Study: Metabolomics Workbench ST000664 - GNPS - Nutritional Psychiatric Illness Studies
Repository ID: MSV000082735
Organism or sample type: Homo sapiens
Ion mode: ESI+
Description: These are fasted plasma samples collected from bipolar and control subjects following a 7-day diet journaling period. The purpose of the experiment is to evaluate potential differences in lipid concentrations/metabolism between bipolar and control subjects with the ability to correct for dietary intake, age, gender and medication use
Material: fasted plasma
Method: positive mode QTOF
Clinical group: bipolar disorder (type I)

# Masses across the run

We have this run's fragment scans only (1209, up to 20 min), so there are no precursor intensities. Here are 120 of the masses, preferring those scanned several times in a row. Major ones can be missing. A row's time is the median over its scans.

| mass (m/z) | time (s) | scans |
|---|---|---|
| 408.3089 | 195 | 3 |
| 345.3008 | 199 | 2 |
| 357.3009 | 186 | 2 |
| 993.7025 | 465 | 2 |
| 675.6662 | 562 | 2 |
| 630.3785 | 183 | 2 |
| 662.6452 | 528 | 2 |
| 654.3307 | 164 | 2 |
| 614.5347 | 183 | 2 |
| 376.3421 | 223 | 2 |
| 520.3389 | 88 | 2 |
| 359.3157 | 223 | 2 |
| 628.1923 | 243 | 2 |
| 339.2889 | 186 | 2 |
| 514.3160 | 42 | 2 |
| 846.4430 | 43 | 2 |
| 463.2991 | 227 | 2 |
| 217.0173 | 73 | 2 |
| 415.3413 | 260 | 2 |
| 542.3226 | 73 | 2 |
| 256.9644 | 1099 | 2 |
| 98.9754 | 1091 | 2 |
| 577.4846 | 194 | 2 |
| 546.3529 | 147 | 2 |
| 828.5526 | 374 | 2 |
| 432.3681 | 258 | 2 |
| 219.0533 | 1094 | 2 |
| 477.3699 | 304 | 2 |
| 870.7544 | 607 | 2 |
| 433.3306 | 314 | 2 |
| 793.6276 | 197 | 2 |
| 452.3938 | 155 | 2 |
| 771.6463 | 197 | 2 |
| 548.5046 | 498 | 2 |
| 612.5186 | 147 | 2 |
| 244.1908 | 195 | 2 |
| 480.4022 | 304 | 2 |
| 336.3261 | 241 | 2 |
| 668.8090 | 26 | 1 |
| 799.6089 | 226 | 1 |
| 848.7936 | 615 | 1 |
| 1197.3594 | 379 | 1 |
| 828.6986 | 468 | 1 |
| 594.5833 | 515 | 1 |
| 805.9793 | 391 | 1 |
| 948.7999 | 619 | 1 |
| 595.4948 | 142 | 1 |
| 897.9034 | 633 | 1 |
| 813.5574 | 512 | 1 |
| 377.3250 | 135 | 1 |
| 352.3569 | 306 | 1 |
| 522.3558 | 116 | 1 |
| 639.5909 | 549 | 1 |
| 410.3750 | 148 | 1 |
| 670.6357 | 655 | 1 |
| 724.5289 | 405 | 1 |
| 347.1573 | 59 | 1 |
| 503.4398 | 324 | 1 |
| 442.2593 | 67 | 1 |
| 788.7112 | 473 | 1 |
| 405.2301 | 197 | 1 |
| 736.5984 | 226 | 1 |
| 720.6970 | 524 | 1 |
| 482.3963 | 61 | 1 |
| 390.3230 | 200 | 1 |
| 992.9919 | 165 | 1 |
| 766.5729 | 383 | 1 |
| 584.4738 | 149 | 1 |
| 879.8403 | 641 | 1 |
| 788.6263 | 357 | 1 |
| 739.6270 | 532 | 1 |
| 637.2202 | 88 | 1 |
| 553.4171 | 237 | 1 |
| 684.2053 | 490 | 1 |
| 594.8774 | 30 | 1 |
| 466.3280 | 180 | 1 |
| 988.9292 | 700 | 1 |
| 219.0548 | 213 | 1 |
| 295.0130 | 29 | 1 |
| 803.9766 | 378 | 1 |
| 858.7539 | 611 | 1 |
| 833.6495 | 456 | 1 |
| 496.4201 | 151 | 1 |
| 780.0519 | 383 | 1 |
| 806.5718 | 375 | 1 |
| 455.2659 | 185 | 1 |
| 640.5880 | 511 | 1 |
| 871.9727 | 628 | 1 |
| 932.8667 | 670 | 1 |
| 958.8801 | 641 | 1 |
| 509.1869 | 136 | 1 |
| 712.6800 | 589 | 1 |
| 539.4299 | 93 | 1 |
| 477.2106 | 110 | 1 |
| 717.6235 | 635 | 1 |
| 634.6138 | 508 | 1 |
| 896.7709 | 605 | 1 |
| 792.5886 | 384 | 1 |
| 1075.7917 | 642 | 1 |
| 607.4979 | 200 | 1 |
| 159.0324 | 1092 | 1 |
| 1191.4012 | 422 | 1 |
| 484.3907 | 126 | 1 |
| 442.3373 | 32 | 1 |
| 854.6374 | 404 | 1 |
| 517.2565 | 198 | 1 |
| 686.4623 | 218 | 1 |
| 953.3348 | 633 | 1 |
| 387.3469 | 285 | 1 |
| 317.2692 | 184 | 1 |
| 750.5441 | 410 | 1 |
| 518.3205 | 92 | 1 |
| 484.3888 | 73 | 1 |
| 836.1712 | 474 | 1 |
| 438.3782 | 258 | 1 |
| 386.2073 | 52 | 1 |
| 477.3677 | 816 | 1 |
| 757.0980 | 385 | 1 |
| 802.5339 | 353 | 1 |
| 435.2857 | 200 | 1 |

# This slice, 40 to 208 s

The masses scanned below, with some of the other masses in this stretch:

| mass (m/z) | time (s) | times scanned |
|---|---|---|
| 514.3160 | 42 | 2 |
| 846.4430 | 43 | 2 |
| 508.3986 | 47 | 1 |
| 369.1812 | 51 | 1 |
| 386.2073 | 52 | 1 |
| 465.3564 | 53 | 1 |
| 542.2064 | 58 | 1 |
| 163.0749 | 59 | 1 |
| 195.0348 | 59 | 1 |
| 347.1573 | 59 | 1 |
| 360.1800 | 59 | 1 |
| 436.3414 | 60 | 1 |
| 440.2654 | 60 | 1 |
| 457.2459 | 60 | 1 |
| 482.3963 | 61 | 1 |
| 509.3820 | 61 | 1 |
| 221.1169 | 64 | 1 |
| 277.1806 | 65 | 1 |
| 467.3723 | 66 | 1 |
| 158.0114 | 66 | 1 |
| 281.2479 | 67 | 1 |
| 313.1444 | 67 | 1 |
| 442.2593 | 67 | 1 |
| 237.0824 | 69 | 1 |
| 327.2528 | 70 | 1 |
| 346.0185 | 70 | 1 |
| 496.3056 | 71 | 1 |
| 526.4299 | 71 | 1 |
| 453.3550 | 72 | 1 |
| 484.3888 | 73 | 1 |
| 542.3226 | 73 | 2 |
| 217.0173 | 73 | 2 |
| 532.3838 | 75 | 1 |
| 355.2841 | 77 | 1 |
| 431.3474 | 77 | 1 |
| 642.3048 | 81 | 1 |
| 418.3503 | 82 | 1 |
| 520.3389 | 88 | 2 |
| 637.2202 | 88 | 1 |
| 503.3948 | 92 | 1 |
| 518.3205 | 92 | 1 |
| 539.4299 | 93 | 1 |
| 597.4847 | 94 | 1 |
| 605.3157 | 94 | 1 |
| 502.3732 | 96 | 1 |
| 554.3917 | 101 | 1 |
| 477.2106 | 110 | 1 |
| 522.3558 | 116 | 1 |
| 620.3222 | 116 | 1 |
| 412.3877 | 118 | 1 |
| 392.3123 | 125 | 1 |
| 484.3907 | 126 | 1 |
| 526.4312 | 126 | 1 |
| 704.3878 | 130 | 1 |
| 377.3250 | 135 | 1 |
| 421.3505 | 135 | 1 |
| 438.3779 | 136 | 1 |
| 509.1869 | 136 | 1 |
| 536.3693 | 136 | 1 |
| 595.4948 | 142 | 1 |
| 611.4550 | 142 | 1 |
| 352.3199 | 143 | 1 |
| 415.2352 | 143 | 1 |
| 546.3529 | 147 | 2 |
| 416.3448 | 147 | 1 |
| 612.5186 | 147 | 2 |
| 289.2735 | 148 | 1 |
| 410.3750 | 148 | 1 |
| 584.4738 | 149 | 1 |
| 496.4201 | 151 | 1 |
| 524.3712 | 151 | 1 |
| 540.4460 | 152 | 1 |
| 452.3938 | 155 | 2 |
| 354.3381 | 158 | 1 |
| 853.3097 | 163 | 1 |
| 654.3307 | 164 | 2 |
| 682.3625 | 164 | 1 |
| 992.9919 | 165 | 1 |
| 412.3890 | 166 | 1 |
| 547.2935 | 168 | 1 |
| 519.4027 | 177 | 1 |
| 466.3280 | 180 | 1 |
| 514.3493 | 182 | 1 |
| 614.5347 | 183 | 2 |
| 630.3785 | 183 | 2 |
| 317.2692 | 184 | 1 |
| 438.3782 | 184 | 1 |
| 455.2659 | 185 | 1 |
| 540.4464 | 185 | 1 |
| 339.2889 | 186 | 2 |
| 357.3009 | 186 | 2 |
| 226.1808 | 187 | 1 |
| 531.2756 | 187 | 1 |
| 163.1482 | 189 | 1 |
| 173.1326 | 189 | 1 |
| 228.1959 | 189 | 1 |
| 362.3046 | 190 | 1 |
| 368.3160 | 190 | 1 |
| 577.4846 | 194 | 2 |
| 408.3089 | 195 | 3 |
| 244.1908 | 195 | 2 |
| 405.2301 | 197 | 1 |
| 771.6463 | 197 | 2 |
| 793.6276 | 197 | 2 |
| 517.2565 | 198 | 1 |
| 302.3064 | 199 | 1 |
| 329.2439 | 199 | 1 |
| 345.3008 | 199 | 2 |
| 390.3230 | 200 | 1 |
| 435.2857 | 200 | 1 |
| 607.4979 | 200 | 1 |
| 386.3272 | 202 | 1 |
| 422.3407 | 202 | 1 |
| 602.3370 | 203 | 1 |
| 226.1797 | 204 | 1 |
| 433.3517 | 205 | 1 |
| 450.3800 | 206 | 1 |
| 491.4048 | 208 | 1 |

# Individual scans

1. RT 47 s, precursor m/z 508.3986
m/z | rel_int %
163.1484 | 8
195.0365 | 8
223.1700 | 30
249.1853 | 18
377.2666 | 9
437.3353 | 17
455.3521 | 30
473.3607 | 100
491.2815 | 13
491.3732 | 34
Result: C30H54NO5+; most likely C30H50O5 as [M+NH4]+. No structure assigned. Estimated probability 0.93.
Peaks: 491.3732 C30H51O5+ | 473.3607 C30H49O4+ | 455.3521 C30H47O3+ | 249.1853 C16H25O2+ | 223.1700 C14H23O2+ | 163.1484 C12H19+

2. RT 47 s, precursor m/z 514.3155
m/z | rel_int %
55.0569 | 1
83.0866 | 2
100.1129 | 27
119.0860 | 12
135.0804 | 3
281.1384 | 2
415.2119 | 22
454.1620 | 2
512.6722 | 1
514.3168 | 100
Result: Candidate ion formulas, none certain: C30H44NO6+ 0.52. If C30H44NO6+: assigned product ions: 415.2119 C24H31O6+, 281.1384 C15H21O5+, 135.0804 C9H11O+, 119.0860 C9H11+, 100.1129 C6H14N+, 83.0866 C6H11+.

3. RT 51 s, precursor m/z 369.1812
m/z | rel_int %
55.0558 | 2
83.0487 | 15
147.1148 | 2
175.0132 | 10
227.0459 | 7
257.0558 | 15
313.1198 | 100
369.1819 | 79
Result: Tentative composition C21H25N2O4+. Estimated probability 0.73.
Peaks: 369.1819 C21H25N2O4+ precursor | 313.1198 C17H17N2O4+ | 257.0558 C13H9N2O4+ | 227.0459 C12H7N2O3+ | 83.0487 C5H7O+

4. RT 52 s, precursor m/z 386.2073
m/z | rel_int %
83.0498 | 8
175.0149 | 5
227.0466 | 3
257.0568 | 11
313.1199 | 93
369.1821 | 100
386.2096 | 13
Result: Tentative composition C19H33NO5P+. Estimated probability 0.57.
Peaks: 386.2096 C19H33NO5P+ precursor | 369.1821 C19H30O5P+ | 313.1199 C15H22O5P+ | 257.0568 C11H14O5P+ | 175.0149 C6H8O4P+ | 83.0498 C5H7O+

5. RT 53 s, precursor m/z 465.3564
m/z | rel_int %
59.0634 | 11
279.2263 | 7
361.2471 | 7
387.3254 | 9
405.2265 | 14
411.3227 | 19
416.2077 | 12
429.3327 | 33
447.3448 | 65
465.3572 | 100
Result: Tentative composition C28H49O5+. A better scan would help confirm this.

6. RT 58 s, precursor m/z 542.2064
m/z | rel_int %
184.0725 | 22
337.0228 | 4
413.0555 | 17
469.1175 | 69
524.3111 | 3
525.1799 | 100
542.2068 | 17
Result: Candidate ion formulas, none certain: C25H36NO10S+ 0.08. Precursor loses NH3 to 525.1799.

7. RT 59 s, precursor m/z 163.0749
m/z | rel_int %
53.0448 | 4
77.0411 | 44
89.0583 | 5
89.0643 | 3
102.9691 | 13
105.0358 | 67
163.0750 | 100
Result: Tentative composition C10H11O2+. A better scan would help confirm this.

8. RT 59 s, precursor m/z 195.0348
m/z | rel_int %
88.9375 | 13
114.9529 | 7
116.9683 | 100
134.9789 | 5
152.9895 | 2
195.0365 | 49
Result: Likely inorganic or metal-containing ion. Estimated probability 0.80.

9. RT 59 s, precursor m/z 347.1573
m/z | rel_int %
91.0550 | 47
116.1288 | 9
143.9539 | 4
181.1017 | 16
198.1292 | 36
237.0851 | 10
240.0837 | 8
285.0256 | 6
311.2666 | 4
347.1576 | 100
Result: C22H23N2S+; most likely C22H22N2S as [M+H]+. No structure assigned. Estimated probability 0.95. Class: Benzene and substituted derivatives.
Peaks: 347.1576 C22H23N2S+ precursor | 240.0837 C15H14NS+ | 198.1292 C14H16N+ | 181.1017 C14H13+ | 91.0550 C7H7+
Candidates for C22H22N2S [M+H]+, with the chance of each: 1,1,3-tribenzylthiourea, S=C(NCc1ccccc1)N(Cc1ccccc1)Cc1ccccc1 26% | something else 74%

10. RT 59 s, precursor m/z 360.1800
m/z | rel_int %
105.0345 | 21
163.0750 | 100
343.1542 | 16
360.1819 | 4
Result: Tentatively Di(propylene glycol) dibenzoate, CC(COCC(C)OC(=O)c1ccccc1)OC(=O)c1ccccc1 or a related isomer (C20H22O5, [M+NH4]+). Estimated probability 0.64.
Peaks: 360.1819 C20H26NO5+ precursor | 343.1542 C20H23O5+ | 163.0750 C10H11O2+ | 105.0345 C7H5O+
Candidates for C20H22O5 [M+NH4]+, with the chance of each: Di(propylene glycol) dibenzoate, CC(COCC(C)OC(=O)c1ccccc1)OC(=O)c1ccccc1 29% | 2-(2-benzoyloxypropoxy)propyl benzoate, CC(COC(=O)c1ccccc1)OCC(C)OC(=O)c1ccccc1 10% | 2-(1-benzoyloxypropan-2-yloxy)propyl benzoate, CC(COC(=O)c1ccccc1)OC(C)COC(=O)c1ccccc1 8% | 3-(3-benzoyloxypropoxy)propyl benzoate, O=C(OCCCOCCCOC(=O)c1ccccc1)c1ccccc1 7% | something else 46%

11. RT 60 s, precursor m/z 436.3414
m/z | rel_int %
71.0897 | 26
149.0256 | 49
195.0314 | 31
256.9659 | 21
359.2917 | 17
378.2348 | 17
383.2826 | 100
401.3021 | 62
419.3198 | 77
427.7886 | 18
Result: Tentative composition C26H46NO4+. A better scan would help confirm this.

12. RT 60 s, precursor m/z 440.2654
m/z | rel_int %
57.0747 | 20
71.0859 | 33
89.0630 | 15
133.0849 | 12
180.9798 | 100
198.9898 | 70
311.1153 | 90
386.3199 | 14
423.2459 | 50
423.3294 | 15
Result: Tentative composition C20H42NO7S+. A better scan would help confirm this. Estimated probability 0.59.
Peaks: 311.1153 C12H23O7S+ | 180.9798 C4H5O6S+ | 71.0859 C5H11+
Candidates for C20H38O7S [M+NH4]+, with the chance of each: Docusate, CCCCC(CC)COC(=O)CC(C(=O)OCC(CC)CCCC)S(=O)(=O)O 21% | 1,4-bis(2-methylheptoxy)-1,4-dioxobutane-2-sulfonic acid, CCCCCC(C)COC(=O)CC(C(=O)OCC(C)CCCCC)S(=O)(=O)O 6% | 1,4-dioctoxy-1,4-dioxobutane-2-sulfonic acid, CCCCCCCCOC(=O)CC(C(=O)OCCCCCCCC)S(=O)(=O)O 5% | CCCCCC(CC)OC(=O)CC(C(=O)OCC(CC)CCCC)S(=O)(=O)O 3% | something else 65%

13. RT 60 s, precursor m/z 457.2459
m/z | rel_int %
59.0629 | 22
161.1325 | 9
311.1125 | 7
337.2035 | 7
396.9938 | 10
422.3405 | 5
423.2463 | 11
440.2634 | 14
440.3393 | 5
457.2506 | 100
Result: Small ions: 161.1325 C12H17+.

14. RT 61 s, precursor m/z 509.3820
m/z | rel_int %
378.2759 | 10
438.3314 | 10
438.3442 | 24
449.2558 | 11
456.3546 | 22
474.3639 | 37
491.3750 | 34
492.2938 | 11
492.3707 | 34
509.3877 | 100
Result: Precursor loses H2O to 491.3750.

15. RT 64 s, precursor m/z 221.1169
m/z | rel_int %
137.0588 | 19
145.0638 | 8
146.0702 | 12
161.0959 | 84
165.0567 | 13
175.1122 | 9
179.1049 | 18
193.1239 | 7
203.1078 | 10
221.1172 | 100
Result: C13H17O3+; most likely C13H16O3 as [M+H]+. No structure assigned. A better scan would help confirm this. Estimated probability 0.75.
Peaks: 221.1172 C13H17O3+ precursor | 203.1078 C13H15O2+ | 193.1239 C12H17O2+ | 175.1122 C12H15O+ | 161.0959 C11H13O+

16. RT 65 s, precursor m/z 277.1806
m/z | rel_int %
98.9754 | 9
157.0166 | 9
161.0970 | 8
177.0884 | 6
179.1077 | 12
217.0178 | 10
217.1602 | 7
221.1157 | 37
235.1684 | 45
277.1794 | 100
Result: The ion is C17H25O3+. A better scan would help confirm this. Estimated probability 0.95.
Peaks: 277.1794 C17H25O3+ precursor | 235.1684 C15H23O2+ | 217.1602 C15H21O+ | 179.1077 C11H15O2+ | 161.0970 C11H13O+

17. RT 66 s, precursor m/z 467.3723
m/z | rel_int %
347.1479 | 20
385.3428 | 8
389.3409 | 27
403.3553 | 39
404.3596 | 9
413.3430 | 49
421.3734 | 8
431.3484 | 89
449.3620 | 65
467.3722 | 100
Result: Tentative composition C28H51O5+. A better scan would help confirm this.

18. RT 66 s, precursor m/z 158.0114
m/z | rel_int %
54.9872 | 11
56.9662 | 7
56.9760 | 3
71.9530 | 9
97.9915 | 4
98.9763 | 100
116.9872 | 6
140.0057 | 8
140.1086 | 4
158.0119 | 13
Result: Likely inorganic or metal-containing ion. Estimated probability 0.80.

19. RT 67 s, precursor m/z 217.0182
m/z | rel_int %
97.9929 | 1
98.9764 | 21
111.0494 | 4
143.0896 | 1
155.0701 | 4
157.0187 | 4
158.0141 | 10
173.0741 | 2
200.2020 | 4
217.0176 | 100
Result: Probably not a sample metabolite as such: iron adduct ion, FeC10H11NO+. Estimated probability 0.55.

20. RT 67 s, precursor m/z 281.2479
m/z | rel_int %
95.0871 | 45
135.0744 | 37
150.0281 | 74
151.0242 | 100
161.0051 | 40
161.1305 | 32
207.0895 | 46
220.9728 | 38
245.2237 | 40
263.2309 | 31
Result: Tentative composition C18H33O2+.

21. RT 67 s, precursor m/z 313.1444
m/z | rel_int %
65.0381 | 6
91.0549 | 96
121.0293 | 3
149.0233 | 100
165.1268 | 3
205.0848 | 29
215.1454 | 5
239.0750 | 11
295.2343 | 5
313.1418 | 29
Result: Likely Benzyl butyl phthalate, CCCCOC(=O)c1ccccc1C(=O)OCc1ccccc1 or a close isomer (C19H20O4, [M+H]+). Estimated probability 0.81. Class: Benzene and substituted derivatives.
Peaks: 313.1418 C19H21O4+ precursor | 149.0233 C8H5O3+ | 91.0549 C7H7+ | 65.0381 C5H5+
Candidates for C19H20O4 [M+H]+, with the chance of each: Benzyl butyl phthalate, CCCCOC(=O)c1ccccc1C(=O)OCc1ccccc1 46% | something else 54%

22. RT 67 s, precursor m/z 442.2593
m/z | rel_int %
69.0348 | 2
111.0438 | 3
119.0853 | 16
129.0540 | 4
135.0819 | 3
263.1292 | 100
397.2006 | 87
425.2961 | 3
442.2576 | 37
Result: Candidate ion formulas, none certain: C26H36NO5+ 0.77. If C26H36NO5+: fragments: 397.2006 C24H29O5+, 263.1292 C15H19O4+, 129.0540 C6H9O3+, 119.0853 C9H11+. Precursor loses C2H7N to 397.2006.

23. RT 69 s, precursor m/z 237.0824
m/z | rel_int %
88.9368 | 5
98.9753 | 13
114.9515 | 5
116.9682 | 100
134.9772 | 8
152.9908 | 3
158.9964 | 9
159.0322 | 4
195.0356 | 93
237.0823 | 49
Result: Likely inorganic or metal-containing ion. Estimated probability 0.93.

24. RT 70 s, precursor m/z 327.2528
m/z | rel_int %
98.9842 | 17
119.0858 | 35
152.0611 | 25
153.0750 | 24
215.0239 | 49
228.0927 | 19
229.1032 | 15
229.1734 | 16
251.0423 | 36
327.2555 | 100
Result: Tentative composition C19H35O4+. This spectrum alone may not be enough to confirm it.

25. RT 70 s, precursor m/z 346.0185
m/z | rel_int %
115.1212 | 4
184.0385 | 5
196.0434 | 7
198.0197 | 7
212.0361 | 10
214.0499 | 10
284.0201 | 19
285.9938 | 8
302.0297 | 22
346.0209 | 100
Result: Likely metal adduct ion. Estimated probability 0.65.

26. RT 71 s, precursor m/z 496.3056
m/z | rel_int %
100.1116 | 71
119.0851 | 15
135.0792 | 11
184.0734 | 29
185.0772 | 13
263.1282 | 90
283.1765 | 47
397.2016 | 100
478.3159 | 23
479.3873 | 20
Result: Small ions: 100.1116 C6H14N+.

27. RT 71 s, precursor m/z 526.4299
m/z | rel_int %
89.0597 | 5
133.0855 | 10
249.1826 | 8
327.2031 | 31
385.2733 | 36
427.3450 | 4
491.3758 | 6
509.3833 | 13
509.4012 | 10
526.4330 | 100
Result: The ion is C27H60NO8+. A better scan would help confirm this.

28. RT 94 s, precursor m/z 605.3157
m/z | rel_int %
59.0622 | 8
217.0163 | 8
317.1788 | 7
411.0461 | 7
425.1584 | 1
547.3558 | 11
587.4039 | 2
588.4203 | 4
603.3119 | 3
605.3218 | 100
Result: No confident match or formula.

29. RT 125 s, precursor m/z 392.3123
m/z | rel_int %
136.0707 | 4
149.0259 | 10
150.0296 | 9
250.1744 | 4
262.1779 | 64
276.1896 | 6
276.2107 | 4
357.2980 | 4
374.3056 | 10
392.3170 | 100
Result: Candidate ion formulas, none certain: C19H42N3O5+ 0.22. Small ions: 150.0296 C6H4N3O2+.

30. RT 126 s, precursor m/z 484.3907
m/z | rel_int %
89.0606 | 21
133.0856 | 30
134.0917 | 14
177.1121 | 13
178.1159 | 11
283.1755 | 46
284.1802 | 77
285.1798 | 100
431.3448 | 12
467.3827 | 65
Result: Small ions: 89.0606 C4H9O2+. Often a marker: 89.0606 (polyethylene glycol unit); isomers are possible.

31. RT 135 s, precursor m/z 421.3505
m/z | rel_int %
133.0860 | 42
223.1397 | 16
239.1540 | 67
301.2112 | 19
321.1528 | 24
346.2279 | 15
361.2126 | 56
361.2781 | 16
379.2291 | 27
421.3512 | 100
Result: Tentative composition C23H49O6+. A better scan would help confirm this.

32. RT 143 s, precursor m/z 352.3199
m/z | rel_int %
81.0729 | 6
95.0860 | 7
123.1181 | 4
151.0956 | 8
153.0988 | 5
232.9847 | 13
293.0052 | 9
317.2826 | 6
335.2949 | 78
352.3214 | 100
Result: The ion is C22H42NO2+. Estimated probability 1.00.
Peaks: 352.3214 C22H42NO2+ precursor | 335.2949 C22H39O2+ | 317.2826 C22H37O+ | 123.1181 C9H15+ | 95.0860 C7H11+

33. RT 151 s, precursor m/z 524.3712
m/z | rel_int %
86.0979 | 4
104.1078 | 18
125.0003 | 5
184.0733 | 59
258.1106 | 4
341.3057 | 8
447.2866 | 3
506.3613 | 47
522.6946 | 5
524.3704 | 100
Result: Level 3: LPC 18:0 | C26H54NO7P | [M+H]+.
Peaks: 524.3704 C26H55NO7P+ precursor | 506.3613 C26H53NO6P+ | 447.2866 C23H44O6P+ | 341.3057 C21H41O3+ | 258.1106 C8H21NO6P+ | 184.0733 C5H15NO4P+ | 125.0003 C2H6O4P+ | 104.1078 C5H14NO+

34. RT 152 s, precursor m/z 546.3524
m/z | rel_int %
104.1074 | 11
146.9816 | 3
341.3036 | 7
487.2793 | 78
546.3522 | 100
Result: Appears at about the same time as scan 33, and together they fit one molecule, C26H54NO7P, as [M+H]+ there and [M+Na]+ here. [M+Na]+ of LPC 18:0, C26H54NO7P; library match, given at the level the spectrum supports. The spectrum gives chain length, not branching or attachment site.
Peaks: 546.3522 C26H54NNaO7P+ precursor | 487.2793 C23H45NaO7P+ | 341.3036 C21H41O3+ | 146.9816 C2H5NaO4P+ | 104.1074 C5H14NO+

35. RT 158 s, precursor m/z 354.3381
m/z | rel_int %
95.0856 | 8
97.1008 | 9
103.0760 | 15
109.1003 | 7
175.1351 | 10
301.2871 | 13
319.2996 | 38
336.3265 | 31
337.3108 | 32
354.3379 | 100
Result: The ion is C22H44NO2+. Estimated probability 1.00.
Peaks: 354.3379 C22H44NO2+ precursor | 337.3108 C22H41O2+ | 336.3265 C22H42NO+ | 319.2996 C22H39O+ | 103.0760 C5H11O2+ | 97.1008 C7H13+ | 95.0856 C7H11+

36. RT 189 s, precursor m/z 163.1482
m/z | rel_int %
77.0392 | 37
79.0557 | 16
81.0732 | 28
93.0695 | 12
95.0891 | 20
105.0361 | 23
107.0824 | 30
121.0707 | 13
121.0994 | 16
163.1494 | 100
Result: Small ions: 93.0695 C7H9+, 77.0392 C6H5+.

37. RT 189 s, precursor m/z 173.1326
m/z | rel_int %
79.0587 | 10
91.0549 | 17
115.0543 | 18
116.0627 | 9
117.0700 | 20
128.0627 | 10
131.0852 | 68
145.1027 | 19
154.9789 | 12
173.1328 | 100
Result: The ion is C13H17+. Estimated probability 0.91.
Peaks: 173.1328 C13H17+ precursor | 131.0852 C10H11+ | 117.0700 C9H9+ | 116.0627 C9H8+• | 115.0543 C9H7+ | 91.0549 C7H7+

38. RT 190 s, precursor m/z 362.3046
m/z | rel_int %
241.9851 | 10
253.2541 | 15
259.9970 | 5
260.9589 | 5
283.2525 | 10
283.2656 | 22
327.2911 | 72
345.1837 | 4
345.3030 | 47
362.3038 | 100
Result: Candidate ion formulas, none certain: C23H40NO2+ 0.73. The first would be C23H39NO2 as [M+H]+. If C23H40NO2+: fragment formulas: 283.2656 C18H35O2+, 253.2541 C17H33O+.

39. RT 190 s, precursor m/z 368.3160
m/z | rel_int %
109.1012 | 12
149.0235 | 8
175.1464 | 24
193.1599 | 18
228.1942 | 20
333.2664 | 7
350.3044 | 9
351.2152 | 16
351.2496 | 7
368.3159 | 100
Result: Tentative composition C22H42NO3+.

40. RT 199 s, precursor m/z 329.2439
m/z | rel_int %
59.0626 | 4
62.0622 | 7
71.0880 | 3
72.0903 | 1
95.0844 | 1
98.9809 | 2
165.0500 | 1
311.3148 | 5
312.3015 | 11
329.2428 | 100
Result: Unknown.

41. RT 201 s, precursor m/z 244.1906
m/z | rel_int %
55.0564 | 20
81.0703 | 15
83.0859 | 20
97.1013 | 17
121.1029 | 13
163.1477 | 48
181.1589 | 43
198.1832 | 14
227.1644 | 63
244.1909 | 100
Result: Level 3: related to the [M+H]+ ion of Brassylic acid, O=C(O)CCCCCCCCCCCC(=O)O, with +HN -O (-0.9840 Da). That gives C13H25NO3 ([M+H]+). Likely change: O replaced by NH (such as acid to amide). The formula is firmer than the structure.
Peaks: 244.1909 C13H26NO3+ precursor | 227.1644 C13H23O3+ | 181.1589 C12H21O+ | 163.1477 C12H19+ | 97.1013 C7H13+ | 83.0859 C6H11+ | 81.0703 C6H9+

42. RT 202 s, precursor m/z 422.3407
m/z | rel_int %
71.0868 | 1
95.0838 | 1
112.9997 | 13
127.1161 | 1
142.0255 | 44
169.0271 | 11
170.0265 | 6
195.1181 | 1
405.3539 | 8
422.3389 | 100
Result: Candidate ion formulas, none certain: C22H49NO4P+ 0.10.

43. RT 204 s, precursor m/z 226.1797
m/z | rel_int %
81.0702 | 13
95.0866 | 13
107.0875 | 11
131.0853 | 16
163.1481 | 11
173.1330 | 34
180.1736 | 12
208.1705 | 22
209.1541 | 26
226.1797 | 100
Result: The ion is C13H24NO2+. Estimated probability 1.00.
Peaks: 226.1797 C13H24NO2+ precursor | 209.1541 C13H21O2+ | 208.1705 C13H22NO+ | 173.1330 C13H17+ | 163.1481 C12H19+ | 131.0853 C10H11+ | 95.0866 C7H11+ | 81.0702 C6H9+

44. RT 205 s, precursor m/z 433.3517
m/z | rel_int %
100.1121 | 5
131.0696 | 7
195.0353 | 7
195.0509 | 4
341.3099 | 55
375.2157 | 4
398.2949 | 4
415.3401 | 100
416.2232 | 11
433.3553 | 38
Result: The ion is C24H49O6+. This ion alone may not settle the call. Estimated probability 0.96.
Peaks: 433.3553 C24H49O6+ precursor | 415.3401 C24H47O5+ | 131.0696 C6H11O3+

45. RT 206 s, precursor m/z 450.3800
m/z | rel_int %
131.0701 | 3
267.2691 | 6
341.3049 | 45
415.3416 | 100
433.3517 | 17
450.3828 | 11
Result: Tentatively 3-(2,3-Dihydroxypropoxy)-2-hydroxypropyl stearate, CCCCCCCCCCCCCCCCCC(=O)OCC(O)COCC(O)CO or a related isomer (C24H48O6, [M+NH4]+). Estimated probability 0.65. Class: Glycerolipids.
Peaks: 450.3828 C24H52NO6+ precursor | 433.3517 C24H49O6+ | 415.3416 C24H47O5+ | 341.3049 C21H41O3+

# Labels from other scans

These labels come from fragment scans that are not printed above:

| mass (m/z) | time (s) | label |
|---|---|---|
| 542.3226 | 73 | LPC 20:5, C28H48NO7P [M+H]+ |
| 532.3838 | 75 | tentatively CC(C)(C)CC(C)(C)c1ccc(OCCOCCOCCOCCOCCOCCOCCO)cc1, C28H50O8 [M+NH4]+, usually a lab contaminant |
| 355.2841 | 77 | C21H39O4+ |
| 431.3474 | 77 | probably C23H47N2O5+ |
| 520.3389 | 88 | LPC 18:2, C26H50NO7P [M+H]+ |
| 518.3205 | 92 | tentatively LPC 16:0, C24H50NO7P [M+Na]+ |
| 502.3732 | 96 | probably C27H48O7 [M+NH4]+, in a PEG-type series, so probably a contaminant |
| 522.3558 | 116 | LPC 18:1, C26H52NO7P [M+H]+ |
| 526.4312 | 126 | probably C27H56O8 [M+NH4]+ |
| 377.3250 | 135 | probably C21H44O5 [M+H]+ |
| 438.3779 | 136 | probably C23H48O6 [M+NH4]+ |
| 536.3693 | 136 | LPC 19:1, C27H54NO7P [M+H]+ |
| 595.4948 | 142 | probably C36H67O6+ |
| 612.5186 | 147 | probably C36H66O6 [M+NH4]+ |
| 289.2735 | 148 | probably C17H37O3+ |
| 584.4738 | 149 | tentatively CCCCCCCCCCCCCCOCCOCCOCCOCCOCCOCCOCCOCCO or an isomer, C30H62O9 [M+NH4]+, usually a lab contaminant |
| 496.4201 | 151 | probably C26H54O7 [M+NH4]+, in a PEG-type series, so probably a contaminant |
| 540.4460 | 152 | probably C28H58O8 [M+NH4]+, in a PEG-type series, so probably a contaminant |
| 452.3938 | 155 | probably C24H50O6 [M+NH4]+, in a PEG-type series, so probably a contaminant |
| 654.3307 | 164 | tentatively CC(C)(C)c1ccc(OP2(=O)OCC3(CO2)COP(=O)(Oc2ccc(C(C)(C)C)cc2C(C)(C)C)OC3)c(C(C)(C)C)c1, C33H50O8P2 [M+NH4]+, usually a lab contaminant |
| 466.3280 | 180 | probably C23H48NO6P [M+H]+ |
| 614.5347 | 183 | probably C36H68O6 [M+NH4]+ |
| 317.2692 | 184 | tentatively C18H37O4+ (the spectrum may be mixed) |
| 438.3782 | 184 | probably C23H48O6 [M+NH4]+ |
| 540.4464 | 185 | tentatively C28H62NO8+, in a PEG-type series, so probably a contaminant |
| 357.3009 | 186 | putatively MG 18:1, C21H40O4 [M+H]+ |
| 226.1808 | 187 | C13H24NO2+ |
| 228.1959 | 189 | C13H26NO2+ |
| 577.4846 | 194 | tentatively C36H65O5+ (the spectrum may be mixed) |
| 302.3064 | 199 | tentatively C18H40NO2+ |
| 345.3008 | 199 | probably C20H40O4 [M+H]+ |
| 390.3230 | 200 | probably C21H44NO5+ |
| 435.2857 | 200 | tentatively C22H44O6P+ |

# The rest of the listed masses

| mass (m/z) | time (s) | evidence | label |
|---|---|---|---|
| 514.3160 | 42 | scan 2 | unassigned |
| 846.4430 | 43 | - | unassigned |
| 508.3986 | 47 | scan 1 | probably C30H50O5 [M+NH4]+ |
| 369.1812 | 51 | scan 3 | tentatively C21H25N2O4+ |
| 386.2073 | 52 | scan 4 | tentatively C19H33NO5P+ |
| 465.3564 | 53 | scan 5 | tentatively C28H49O5+ |
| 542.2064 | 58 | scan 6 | unassigned |
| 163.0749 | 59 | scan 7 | tentatively C10H11O2+ |
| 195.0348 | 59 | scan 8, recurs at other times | probably an inorganic or metal-containing ion (perhaps background, or a peak's tail) |
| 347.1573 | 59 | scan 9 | probably C22H22N2S [M+H]+ |
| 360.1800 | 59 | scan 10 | tentatively Di(propylene glycol) dibenzoate or an isomer, C20H22O5 [M+NH4]+, usually a lab contaminant |
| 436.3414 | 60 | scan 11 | tentatively C26H46NO4+ |
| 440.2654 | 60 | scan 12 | tentatively C20H42NO7S+ |
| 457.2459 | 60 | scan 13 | unassigned |
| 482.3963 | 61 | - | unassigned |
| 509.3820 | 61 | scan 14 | unassigned |
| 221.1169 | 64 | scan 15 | probably C13H16O3 [M+H]+ |
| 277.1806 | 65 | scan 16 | probably C17H25O3+ |
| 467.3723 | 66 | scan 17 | tentatively C28H51O5+ |
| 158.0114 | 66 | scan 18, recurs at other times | probably an inorganic or metal-containing ion (perhaps background, or a peak's tail) |
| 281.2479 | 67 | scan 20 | tentatively C18H33O2+ |
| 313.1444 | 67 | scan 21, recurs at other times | likely Benzyl butyl phthalate or an isomer, C19H20O4 [M+H]+, usually a lab contaminant (perhaps background, or a peak's tail) |
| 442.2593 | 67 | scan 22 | unassigned |
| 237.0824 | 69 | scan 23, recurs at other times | probably an inorganic or metal-containing ion (perhaps background, or a peak's tail) |
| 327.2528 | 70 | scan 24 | tentatively C19H35O4+ |
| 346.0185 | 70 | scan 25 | probably a metal adduct ion |
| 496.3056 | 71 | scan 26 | unassigned |
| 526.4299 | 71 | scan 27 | probably C27H60NO8+ |
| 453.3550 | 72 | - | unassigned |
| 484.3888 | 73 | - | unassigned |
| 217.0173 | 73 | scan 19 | probably an iron adduct ion |
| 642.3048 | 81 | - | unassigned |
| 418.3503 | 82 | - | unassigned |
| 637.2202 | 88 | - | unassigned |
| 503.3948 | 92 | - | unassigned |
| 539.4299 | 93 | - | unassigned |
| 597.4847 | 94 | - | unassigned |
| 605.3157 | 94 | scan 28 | unassigned |
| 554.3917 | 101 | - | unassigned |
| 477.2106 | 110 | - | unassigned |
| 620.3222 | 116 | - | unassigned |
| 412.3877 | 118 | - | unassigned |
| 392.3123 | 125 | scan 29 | unassigned |
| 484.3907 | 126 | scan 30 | unassigned |
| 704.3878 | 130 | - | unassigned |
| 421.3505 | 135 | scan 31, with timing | probably [M+H]+ of the molecule that gives 438.3779 (C23H48O6) |
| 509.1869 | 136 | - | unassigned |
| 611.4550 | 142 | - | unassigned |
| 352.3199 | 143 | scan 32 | C22H42NO2+ |
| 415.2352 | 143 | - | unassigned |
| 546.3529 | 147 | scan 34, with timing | probably [M+Na]+ of the molecule that gives 524.3712 (LPC 18:0) |
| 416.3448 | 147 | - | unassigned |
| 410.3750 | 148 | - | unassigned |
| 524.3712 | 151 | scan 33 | LPC 18:0, C26H54NO7P [M+H]+ |
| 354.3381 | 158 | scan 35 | C22H44NO2+ |
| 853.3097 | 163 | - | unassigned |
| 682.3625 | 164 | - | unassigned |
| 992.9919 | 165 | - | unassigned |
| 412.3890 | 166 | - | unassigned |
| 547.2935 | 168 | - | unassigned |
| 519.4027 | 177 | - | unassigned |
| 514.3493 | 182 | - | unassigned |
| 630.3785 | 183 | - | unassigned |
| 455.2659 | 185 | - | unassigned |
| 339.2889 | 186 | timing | probably [M+H-H2O]+ of the molecule that gives 357.3009 (putatively MG 18:1) |
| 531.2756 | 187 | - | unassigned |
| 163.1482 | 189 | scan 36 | unassigned |
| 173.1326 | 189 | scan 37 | C13H17+ |
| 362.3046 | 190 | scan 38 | unassigned |
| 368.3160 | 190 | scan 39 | tentatively C22H42NO3+ |
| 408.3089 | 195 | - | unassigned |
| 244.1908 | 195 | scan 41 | probably C13H25NO3 [M+H]+ |
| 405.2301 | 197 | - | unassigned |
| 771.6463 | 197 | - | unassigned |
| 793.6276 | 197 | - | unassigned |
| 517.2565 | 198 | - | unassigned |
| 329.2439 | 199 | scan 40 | unassigned |
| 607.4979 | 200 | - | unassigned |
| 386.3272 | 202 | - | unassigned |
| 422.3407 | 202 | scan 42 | unassigned |
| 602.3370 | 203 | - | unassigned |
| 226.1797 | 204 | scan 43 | C13H24NO2+ |
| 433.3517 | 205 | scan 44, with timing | probably [M+H]+ of the molecule that gives 450.3800 (C24H48O6), usually a lab contaminant |
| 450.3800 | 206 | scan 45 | tentatively 3-(2,3-Dihydroxypropoxy)-2-hydroxypropyl stearate or an isomer, C24H48O6 [M+NH4]+, usually a lab contaminant |
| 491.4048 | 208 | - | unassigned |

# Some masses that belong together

- At 136 s, 2 masses probably come from one molecule, C23H48O6: 438.3779 [M+NH4]+ and 421.3505 [M+H]+.
- At 151 s, 2 masses probably come from one molecule, LPC 18:0 (C26H54NO7P): 524.3712 [M+H]+ and 546.3529 [M+Na]+.
- At 186 s, 2 masses probably come from one molecule, putatively MG 18:1 (C21H40O4): 357.3009 [M+H]+ and 339.2889 [M+H-H2O]+.
- At 206 s, 2 masses probably come from one molecule, tentatively 3-(2,3-Dihydroxypropoxy)-2-hydroxypropyl stearate or an isomer (C24H48O6), usually a lab contaminant: 450.3800 [M+NH4]+ and 433.3517 [M+H]+.